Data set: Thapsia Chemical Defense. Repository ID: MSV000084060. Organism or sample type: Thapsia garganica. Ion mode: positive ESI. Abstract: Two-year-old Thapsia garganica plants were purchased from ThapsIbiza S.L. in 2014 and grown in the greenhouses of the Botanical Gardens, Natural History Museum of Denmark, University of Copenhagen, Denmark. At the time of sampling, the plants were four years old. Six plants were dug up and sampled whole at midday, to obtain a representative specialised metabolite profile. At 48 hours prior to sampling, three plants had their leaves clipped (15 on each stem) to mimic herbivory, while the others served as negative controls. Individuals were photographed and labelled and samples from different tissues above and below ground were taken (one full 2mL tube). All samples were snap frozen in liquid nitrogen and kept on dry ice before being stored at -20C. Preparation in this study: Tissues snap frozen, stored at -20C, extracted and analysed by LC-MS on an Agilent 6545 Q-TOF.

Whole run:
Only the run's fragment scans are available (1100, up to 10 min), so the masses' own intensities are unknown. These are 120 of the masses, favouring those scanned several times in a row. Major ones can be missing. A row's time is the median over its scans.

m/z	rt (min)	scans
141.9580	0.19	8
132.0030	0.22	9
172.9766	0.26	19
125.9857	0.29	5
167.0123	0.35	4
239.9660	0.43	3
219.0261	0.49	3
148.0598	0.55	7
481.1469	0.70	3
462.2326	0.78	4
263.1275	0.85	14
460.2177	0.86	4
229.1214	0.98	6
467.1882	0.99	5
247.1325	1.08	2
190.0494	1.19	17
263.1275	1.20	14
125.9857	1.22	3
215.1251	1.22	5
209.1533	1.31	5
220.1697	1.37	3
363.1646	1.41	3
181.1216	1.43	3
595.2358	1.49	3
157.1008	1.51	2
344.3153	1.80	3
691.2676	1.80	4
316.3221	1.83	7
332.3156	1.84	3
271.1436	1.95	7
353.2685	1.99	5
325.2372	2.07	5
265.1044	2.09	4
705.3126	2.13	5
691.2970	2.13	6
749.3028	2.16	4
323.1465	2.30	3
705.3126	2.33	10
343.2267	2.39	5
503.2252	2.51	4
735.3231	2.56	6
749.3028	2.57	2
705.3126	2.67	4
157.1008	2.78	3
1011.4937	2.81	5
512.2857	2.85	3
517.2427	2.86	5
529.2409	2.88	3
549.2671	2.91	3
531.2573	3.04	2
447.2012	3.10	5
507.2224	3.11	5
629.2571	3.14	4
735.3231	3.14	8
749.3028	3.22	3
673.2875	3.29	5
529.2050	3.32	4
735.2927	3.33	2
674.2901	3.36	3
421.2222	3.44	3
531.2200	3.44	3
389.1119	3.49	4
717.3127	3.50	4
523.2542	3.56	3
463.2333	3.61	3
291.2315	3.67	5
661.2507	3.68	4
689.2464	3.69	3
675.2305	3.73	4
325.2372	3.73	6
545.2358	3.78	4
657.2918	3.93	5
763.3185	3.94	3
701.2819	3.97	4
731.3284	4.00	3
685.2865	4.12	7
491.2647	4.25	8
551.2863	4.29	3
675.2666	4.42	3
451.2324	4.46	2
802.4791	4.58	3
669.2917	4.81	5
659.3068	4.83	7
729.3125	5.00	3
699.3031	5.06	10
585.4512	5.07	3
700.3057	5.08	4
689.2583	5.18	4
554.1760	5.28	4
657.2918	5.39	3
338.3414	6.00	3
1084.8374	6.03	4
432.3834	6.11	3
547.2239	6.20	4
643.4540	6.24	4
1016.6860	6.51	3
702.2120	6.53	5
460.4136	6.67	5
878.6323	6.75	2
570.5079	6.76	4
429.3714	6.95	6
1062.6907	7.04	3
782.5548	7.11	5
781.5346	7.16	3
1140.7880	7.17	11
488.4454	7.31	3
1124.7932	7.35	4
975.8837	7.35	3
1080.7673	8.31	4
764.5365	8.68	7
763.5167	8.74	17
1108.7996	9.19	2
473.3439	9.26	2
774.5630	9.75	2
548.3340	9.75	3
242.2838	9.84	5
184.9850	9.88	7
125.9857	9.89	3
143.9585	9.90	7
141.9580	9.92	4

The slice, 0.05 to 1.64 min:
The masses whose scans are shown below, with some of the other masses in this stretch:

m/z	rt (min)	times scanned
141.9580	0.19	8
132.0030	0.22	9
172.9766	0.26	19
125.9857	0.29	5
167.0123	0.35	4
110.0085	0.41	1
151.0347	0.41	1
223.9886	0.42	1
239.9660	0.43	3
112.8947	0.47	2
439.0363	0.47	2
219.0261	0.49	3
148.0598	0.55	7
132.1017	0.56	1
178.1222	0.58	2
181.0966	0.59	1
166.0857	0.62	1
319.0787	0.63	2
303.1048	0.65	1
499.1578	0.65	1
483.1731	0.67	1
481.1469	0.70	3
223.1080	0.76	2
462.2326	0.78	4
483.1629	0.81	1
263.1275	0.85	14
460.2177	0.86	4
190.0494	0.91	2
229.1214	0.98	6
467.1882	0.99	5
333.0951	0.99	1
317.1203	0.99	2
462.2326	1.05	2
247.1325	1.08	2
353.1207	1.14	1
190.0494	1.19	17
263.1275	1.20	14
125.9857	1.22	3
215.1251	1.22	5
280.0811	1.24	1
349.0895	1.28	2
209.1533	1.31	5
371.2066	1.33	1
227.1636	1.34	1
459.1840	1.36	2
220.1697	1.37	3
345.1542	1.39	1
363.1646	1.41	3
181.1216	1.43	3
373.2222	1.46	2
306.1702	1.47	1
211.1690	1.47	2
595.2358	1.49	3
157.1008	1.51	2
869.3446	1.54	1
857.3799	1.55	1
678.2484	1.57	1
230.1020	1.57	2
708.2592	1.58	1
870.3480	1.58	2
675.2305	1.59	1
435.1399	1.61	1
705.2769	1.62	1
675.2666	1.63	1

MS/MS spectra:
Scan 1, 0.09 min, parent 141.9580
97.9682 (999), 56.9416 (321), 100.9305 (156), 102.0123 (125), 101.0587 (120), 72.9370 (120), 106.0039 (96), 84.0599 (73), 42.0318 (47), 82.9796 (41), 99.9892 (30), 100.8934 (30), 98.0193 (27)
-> Likely inorganic or metal-containing ion. (p = 0.80)

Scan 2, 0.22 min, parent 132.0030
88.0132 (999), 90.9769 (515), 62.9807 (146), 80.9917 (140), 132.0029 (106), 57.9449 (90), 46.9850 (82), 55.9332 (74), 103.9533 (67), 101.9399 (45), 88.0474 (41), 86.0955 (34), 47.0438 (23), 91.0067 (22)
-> Probably not a sample metabolite as such: salt cluster ion, C3H4NO2Na2+. This scan alone may not settle the call. (p = 0.95)

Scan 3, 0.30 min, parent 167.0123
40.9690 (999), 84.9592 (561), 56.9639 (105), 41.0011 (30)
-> Likely inorganic or metal-containing ion. (p = 0.80)

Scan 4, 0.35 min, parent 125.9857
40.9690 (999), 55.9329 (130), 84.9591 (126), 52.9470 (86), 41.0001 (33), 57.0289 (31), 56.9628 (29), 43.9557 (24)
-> Likely inorganic or metal-containing ion. (p = 0.80)

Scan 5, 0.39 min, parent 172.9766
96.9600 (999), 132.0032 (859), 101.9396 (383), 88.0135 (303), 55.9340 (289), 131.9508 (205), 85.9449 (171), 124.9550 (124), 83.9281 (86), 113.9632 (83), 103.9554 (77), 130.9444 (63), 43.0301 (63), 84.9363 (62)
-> Likely inorganic or metal-containing ion. (p = 0.80)

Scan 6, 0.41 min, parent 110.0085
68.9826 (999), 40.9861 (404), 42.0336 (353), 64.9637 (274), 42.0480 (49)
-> Best ion formula, uncertain: CH4NO5+. This scan alone may not settle the call. Much of the strong signal is not assigned to this ion.

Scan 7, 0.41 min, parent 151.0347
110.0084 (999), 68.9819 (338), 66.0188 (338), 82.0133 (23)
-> Best ion formula, uncertain: C3H7N2O5+. Another ion of the same compound would help confirm this. (p = 0.73).
Peak formulas, by exact mass: m/z 110.0084 CH4NO5+ (C2H3N lost)

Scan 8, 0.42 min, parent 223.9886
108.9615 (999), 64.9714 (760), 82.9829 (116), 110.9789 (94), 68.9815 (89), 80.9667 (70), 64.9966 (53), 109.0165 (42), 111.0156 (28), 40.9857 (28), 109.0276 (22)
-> Likely inorganic or metal-containing ion. (p = 0.80)

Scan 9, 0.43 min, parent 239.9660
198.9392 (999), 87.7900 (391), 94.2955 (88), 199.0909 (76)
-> Likely inorganic or metal-containing ion. This scan alone may not settle the call. (p = 0.77)

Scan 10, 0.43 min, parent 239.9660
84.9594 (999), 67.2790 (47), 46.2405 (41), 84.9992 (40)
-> Likely inorganic or metal-containing ion. This scan alone may not settle the call. (p = 0.78)

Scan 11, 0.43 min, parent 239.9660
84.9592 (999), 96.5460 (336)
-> Likely inorganic or metal-containing ion. This scan alone may not settle the call. (p = 0.78)

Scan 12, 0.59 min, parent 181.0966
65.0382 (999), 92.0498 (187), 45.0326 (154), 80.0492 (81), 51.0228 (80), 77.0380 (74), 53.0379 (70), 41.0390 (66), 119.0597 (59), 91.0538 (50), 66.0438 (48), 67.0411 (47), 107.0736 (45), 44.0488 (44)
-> Ion formula C9H13N2O2+; adduct and structure open. (p = 1.00).
Peak formulas, by exact mass: m/z 41.0390 C3H5+; m/z 44.0488 C2H6N+; m/z 45.0326 C2H5O+; m/z 51.0228 C4H3+; m/z 53.0379 C4H5+; m/z 65.0382 C5H5+; m/z 77.0380 C6H5+; m/z 80.0492 C5H6N+; m/z 91.0538 C7H7+ (C2H6N2O2 lost); m/z 92.0498 C6H6N+ (C3H7NO2 lost); m/z 119.0597 C7H7N2+ (C2H6O2 lost)

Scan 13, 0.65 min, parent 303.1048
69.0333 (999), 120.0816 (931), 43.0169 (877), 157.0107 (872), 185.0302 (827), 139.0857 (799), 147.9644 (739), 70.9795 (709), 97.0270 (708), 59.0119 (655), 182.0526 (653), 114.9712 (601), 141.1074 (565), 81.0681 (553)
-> Small ions: 59.0119 C2H3O2+, 43.0169 C2H3O+.

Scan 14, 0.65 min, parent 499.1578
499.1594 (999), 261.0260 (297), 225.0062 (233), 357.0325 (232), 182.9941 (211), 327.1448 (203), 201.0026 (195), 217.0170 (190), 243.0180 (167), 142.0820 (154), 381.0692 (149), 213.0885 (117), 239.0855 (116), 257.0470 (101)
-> Best ion formula, uncertain: C21H32KO11+. Another ion of the same compound would help confirm this.

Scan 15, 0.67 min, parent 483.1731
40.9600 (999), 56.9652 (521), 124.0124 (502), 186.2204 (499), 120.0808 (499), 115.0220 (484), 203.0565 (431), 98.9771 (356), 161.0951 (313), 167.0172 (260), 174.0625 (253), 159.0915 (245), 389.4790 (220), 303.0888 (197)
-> Small ions: 120.0808 C8H10N+. Commonly read as 120.0808 (phenylalanine immonium), though other structures fit.

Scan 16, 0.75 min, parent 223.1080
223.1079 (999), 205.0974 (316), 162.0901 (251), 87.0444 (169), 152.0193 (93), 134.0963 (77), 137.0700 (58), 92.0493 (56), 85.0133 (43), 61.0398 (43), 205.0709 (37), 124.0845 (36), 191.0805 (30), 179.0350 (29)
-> Ion C11H15N2O3+, likely [M+H]+ of C11H14N2O3; structure open. (p = 0.84).
Candidates for C11H14N2O3 [M+H]+, with the chance of each: 4-(N-carbamoylanilino)butanoic acid, NC(=O)N(CCCC(=O)O)c1ccccc1, p=0.28; 4-[(6-methylpyridine-2-carbonyl)amino]butanoic acid, Cc1cccc(C(=O)NCCCC(=O)O)n1, p=0.05; other, p=0.67
Peak formulas, by exact mass: m/z 87.0444 C4H7O2+; m/z 92.0493 C6H6N+; m/z 134.0963 C9H12N+ (C2H3NO3 lost); m/z 137.0700 C7H9N2O+ (C4H6O2 lost); m/z 162.0901 C10H12NO+ (CH3NO2 lost); m/z 191.0805 C10H11N2O2+ (CH4O lost); m/z 205.0974 C11H13N2O2+ (H2O lost); m/z 223.1079 precursor

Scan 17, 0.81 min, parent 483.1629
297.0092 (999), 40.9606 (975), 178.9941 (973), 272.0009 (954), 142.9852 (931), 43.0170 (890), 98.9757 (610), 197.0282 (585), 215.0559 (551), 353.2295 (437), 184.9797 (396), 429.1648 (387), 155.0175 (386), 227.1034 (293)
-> Ion formula C21H32KO10+; adduct and structure open. Another ion of the same compound would help confirm this. Much of the strong signal is not assigned to this ion.

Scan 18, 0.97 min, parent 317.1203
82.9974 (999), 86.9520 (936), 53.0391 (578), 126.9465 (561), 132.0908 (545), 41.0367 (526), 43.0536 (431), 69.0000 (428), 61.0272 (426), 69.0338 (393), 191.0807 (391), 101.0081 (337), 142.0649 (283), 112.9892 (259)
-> Best ion formula, uncertain: C12H22NaO8+. This scan alone may not settle the call. (p = 0.88).
Peak formulas, by exact mass: m/z 43.0536 C3H7+; m/z 53.0391 C4H5+; m/z 61.0272 C2H5O2+; m/z 69.0338 C4H5O+

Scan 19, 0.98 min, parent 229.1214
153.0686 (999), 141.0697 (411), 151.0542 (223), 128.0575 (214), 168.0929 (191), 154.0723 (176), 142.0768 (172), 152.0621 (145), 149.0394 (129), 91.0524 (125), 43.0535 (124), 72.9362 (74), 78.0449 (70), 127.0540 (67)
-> Ion C15H17O2+, likely [M+H]+ of C15H16O2; structure open. (p = 0.70).
Peak formulas, by exact mass: m/z 43.0535 C3H7+; m/z 127.0540 C10H7+; m/z 141.0697 C11H9+ (C4H8O2 lost); m/z 142.0768 C11H10+•; m/z 151.0542 C12H7+; m/z 152.0621 C12H8+•; m/z 153.0686 C12H9+ (C3H8O2 lost); m/z 168.0929 C13H12+•

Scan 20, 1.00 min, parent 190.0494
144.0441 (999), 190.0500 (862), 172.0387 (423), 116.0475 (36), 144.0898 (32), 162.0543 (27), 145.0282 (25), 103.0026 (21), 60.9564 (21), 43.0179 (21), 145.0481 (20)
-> [M+H]+ of C10H7NO3, probably Kynurenic acid, O=C(O)c1cc(=O)c2ccccc2[nH]1. (p = 0.78).
Candidates for C10H7NO3 [M+H]+, with the chance of each: Kynurenic acid, O=C(O)c1cc(=O)c2ccccc2[nH]1, p=0.78; 8-hydroxy-2-quinolinecarboxylic acid, O=C(O)c1ccc2cccc(O)c2n1, p=0.04; other, p=0.18
Peak formulas, by exact mass: m/z 144.0441 C9H6NO+ (CH2O2 lost); m/z 172.0387 C10H6NO2+ (H2O lost); m/z 190.0500 precursor

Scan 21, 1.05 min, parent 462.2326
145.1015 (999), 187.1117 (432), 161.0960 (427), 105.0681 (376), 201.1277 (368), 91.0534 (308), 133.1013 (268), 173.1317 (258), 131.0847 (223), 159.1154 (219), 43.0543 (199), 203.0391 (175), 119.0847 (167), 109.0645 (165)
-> Best ion formula, uncertain: C21H36NO10+. (p = 0.71).
Candidates for C21H32O10 [M+NH4]+, with the chance of each: Tataroside, CC1=CC2OC(=O)C(C)(O)C2CCC(CO)=CCC1OC1OC(CO)C(O)C(O)C1O, p=0.15; other, p=0.85
Peak formulas, by exact mass: m/z 43.0543 C3H7+; m/z 91.0534 C7H7+; m/z 109.0645 C7H9O+; m/z 119.0847 C9H11+; m/z 131.0847 C10H11+; m/z 133.1013 C10H13+; m/z 145.1015 C11H13+; m/z 159.1154 C12H15+; m/z 161.0960 C11H13O+; m/z 173.1317 C13H17+; m/z 187.1117 C13H15O+; m/z 201.1277 C14H17O+

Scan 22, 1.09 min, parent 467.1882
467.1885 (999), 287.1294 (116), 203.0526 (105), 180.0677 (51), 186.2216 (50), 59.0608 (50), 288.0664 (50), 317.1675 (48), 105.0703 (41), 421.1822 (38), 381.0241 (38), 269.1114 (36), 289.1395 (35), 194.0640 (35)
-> Best ion formula, uncertain: C21H32NaO10+. This scan alone may not settle the call.

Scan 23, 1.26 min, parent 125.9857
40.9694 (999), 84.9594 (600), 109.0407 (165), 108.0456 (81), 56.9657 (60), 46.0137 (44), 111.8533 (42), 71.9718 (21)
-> Likely inorganic or metal-containing ion. (p = 0.80)

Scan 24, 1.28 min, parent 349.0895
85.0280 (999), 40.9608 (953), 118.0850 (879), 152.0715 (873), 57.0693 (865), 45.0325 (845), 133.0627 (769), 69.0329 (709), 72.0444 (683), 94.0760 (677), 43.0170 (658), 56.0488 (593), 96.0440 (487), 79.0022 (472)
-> Ion C15H18NaO8+, likely [M+Na]+ of C15H18O8; structure open. This scan alone may not settle the call. (p = 0.81).
Candidates for C15H18O8 [M+Na]+, with the chance of each: O=C(O)C=Cc1ccc(OC2OC(CO)C(O)C(O)C2O)cc1, p=0.12; O=C(C=C(O)c1ccccc1)OC1OC(CO)C(O)C(O)C1O, p=0.06; O=CC=Cc1ccc(O)c(OC2OC(CO)C(O)C(O)C2O)c1, p=0.03; other, p=0.79
Peak formulas, by exact mass: m/z 43.0170 C2H3O+; m/z 45.0325 C2H5O+; m/z 57.0693 C4H9+; m/z 69.0329 C4H5O+; m/z 85.0280 C4H5O2+; m/z 133.0627 C7H10NaO+

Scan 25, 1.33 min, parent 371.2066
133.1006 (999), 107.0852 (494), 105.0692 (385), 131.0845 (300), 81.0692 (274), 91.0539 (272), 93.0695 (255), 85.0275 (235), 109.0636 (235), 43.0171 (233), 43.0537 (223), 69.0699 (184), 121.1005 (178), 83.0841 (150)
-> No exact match. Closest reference: a known compound, COC1OC(O)C2(CCC3(O2)C(C)CC2OC(=O)C4(C)CCCC3(C)C24)C1O ([M+H]+ 397.2221), shifted by -26.0157 (-C2H2). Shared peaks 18, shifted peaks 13. That gives C19H30O7 ([M+H]+). The link is tentative.
Peak formulas, by exact mass: m/z 43.0171 C2H3O+; m/z 43.0537 C3H7+; m/z 69.0699 C5H9+; m/z 81.0692 C6H9+; m/z 83.0841 C6H11+; m/z 91.0539 C7H7+; m/z 93.0695 C7H9+; m/z 105.0692 C8H9+; m/z 107.0852 C8H11+; m/z 109.0636 C7H9O+; m/z 121.1005 C9H13+; m/z 131.0845 C10H11+; m/z 133.1006 C10H13+

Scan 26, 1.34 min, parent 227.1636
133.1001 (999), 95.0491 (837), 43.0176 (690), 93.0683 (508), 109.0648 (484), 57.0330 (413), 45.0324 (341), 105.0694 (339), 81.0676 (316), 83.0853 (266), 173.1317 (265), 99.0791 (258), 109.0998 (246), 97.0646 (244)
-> Ion C13H23O3+, likely [M+H]+ of C13H22O3; structure open. (p = 0.91).
Peak formulas, by exact mass: m/z 43.0176 C2H3O+; m/z 45.0324 C2H5O+; m/z 57.0330 C3H5O+; m/z 83.0853 C6H11+; m/z 95.0491 C6H7O+; m/z 97.0646 C6H9O+; m/z 99.0791 C6H11O+; m/z 105.0694 C8H9+; m/z 109.0648 C7H9O+; m/z 109.0998 C8H13+; m/z 133.1001 C10H13+; m/z 173.1317 C13H17+ (3 H2O lost)

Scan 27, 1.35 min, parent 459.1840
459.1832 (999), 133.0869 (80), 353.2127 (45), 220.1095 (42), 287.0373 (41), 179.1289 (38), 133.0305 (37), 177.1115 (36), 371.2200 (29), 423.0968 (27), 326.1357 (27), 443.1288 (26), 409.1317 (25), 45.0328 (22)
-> Ion formula C19H32NaO11+; adduct and structure open. This scan alone may not settle the call.

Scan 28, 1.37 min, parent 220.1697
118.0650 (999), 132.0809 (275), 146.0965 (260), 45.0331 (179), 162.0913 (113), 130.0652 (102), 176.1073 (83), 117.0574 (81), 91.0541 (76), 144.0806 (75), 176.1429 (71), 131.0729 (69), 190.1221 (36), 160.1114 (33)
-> Ion C14H22NO+, likely [M+H]+ of C14H21NO; structure open. (p = 0.75).
Peak formulas, by exact mass: m/z 45.0331 C2H5O+; m/z 91.0541 C7H7+; m/z 118.0650 C8H8N+; m/z 132.0809 C9H10N+ (C5H12O lost); m/z 146.0965 C10H12N+ (C4H10O lost); m/z 162.0913 C10H12NO+ (C4H10 lost); m/z 176.1073 C11H14NO+ (C3H8 lost); m/z 176.1429 C12H18N+ (C2H4O lost)

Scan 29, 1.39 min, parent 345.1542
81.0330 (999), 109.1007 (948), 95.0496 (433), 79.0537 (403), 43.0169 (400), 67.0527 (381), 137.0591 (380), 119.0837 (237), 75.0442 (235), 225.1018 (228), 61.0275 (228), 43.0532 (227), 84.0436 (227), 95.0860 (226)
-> Small ions: 109.1007 C8H13+, 95.0860 C7H11+, 95.0496 C6H7O+, 79.0537 C6H7+, 75.0442 C3H7O2+, 61.0275 C2H5O2+, 43.0532 C3H7+, 43.0169 C2H3O+.

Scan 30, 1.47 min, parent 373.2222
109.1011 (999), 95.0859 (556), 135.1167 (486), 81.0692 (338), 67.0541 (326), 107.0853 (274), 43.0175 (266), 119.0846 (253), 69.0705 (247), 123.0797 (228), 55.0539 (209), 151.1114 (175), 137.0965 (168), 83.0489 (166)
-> Ion C19H33O7+, likely [M+H]+ of C19H32O7; structure open. (p = 0.92). Likely class: Fatty Acyls.
Candidates for C19H32O7 [M+H]+, with the chance of each: Megastigm-5-en-4-one 9-glucoside, CC1=C(CCC(C)OC2OC(CO)C(O)C(O)C2O)C(C)(C)CCC1=O, p=0.07; CC1=CC(=O)CC(C)(C)C1CCC(C)OC1OC(CO)C(O)C(O)C1O, p=0.04; other, p=0.89
Peak formulas, by exact mass: m/z 43.0175 C2H3O+; m/z 55.0539 C4H7+; m/z 67.0541 C5H7+; m/z 69.0705 C5H9+; m/z 81.0692 C6H9+; m/z 83.0489 C5H7O+; m/z 95.0859 C7H11+; m/z 107.0853 C8H11+; m/z 109.1011 C8H13+; m/z 119.0846 C9H11+; m/z 123.0797 C8H11O+; m/z 135.1167 C10H15+; m/z 137.0965 C9H13O+; m/z 151.1114 C10H15O+

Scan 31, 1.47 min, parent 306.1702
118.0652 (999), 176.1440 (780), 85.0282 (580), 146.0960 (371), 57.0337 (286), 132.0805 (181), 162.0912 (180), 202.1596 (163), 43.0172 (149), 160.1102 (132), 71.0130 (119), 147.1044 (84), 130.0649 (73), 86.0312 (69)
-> Best ion formula, uncertain: C17H24NO4+. (p = 0.56).
Peak formulas, by exact mass: m/z 43.0172 C2H3O+; m/z 57.0337 C3H5O+; m/z 71.0130 C3H3O2+; m/z 85.0282 C4H5O2+; m/z 118.0652 C8H8N+; m/z 130.0649 C9H8N+; m/z 132.0805 C9H10N+; m/z 146.0960 C10H12N+; m/z 162.0912 C10H12NO+; m/z 176.1440 C12H18N+; m/z 202.1596 C14H20N+

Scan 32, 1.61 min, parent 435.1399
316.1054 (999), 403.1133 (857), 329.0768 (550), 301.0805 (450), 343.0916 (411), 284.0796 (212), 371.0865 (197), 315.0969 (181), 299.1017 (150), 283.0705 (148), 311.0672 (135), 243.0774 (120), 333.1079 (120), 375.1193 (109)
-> Neutral losses: CH4O to 403.1133, C2H4O2 to 375.1193. Ranked ion formulas (unconfirmed): C20H23N2O9+ 0.35; C23H24NaO7+ 0.33.

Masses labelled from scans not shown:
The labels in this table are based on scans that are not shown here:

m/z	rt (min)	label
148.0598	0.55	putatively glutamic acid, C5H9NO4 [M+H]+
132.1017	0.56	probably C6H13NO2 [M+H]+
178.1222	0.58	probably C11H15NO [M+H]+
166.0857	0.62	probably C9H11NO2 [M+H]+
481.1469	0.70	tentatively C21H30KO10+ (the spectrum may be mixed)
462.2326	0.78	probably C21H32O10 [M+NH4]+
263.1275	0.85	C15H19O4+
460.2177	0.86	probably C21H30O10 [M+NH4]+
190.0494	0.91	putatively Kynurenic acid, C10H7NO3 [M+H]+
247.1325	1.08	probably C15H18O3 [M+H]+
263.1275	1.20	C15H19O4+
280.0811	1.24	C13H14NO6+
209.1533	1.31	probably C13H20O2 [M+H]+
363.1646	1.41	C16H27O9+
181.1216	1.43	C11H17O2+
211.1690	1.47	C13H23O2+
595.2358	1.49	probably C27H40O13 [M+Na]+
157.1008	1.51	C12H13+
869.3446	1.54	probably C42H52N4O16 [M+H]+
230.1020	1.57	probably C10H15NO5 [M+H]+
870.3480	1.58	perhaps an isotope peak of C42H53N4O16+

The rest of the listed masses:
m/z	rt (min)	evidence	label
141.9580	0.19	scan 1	probably an inorganic or metal-containing ion
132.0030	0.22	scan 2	probably a salt cluster ion
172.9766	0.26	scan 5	probably an inorganic or metal-containing ion
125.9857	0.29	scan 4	probably an inorganic or metal-containing ion
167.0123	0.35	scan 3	probably an inorganic or metal-containing ion
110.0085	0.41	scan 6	tentatively CH4NO5+ (the spectrum may be mixed)
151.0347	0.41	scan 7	tentatively C3H7N2O5+
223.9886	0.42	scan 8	probably an inorganic or metal-containing ion
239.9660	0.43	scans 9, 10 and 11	probably an inorganic or metal-containing ion
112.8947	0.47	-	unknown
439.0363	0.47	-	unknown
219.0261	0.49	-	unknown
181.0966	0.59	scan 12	C9H13N2O2+
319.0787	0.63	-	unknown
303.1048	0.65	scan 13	unknown
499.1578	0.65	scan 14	tentatively C21H32KO11+
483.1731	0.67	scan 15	unknown
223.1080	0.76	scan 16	probably C11H14N2O3 [M+H]+
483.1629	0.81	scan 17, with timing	probably [M+K]+ of the molecule that gives 462.2326 (C21H32O10)
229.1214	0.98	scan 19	probably C15H16O2 [M+H]+
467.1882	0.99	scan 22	tentatively C21H32NaO10+
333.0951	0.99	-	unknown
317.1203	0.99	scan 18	tentatively C12H22NaO8+
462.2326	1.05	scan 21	tentatively C21H36NO10+
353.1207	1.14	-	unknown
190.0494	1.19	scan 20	likely Kynurenic acid, C10H7NO3 [M+H]+
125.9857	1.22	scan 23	probably an inorganic or metal-containing ion
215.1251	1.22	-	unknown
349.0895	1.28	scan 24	probably C15H18O8 [M+Na]+
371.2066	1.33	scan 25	probably C19H30O7 [M+H]+
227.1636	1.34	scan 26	probably C13H22O3 [M+H]+
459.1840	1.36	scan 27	probably C19H32NaO11+
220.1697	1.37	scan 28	probably C14H21NO [M+H]+
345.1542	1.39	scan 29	unknown
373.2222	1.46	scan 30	probably C19H32O7 [M+H]+
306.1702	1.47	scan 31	tentatively C17H24NO4+
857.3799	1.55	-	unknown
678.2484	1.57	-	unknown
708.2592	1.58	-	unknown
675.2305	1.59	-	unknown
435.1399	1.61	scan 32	unknown
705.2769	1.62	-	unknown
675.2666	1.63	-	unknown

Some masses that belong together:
- At 0.78 min, 2 masses probably come from one molecule, C21H32O10: 462.2326 [M+NH4]+ and 483.1629 [M+K]+.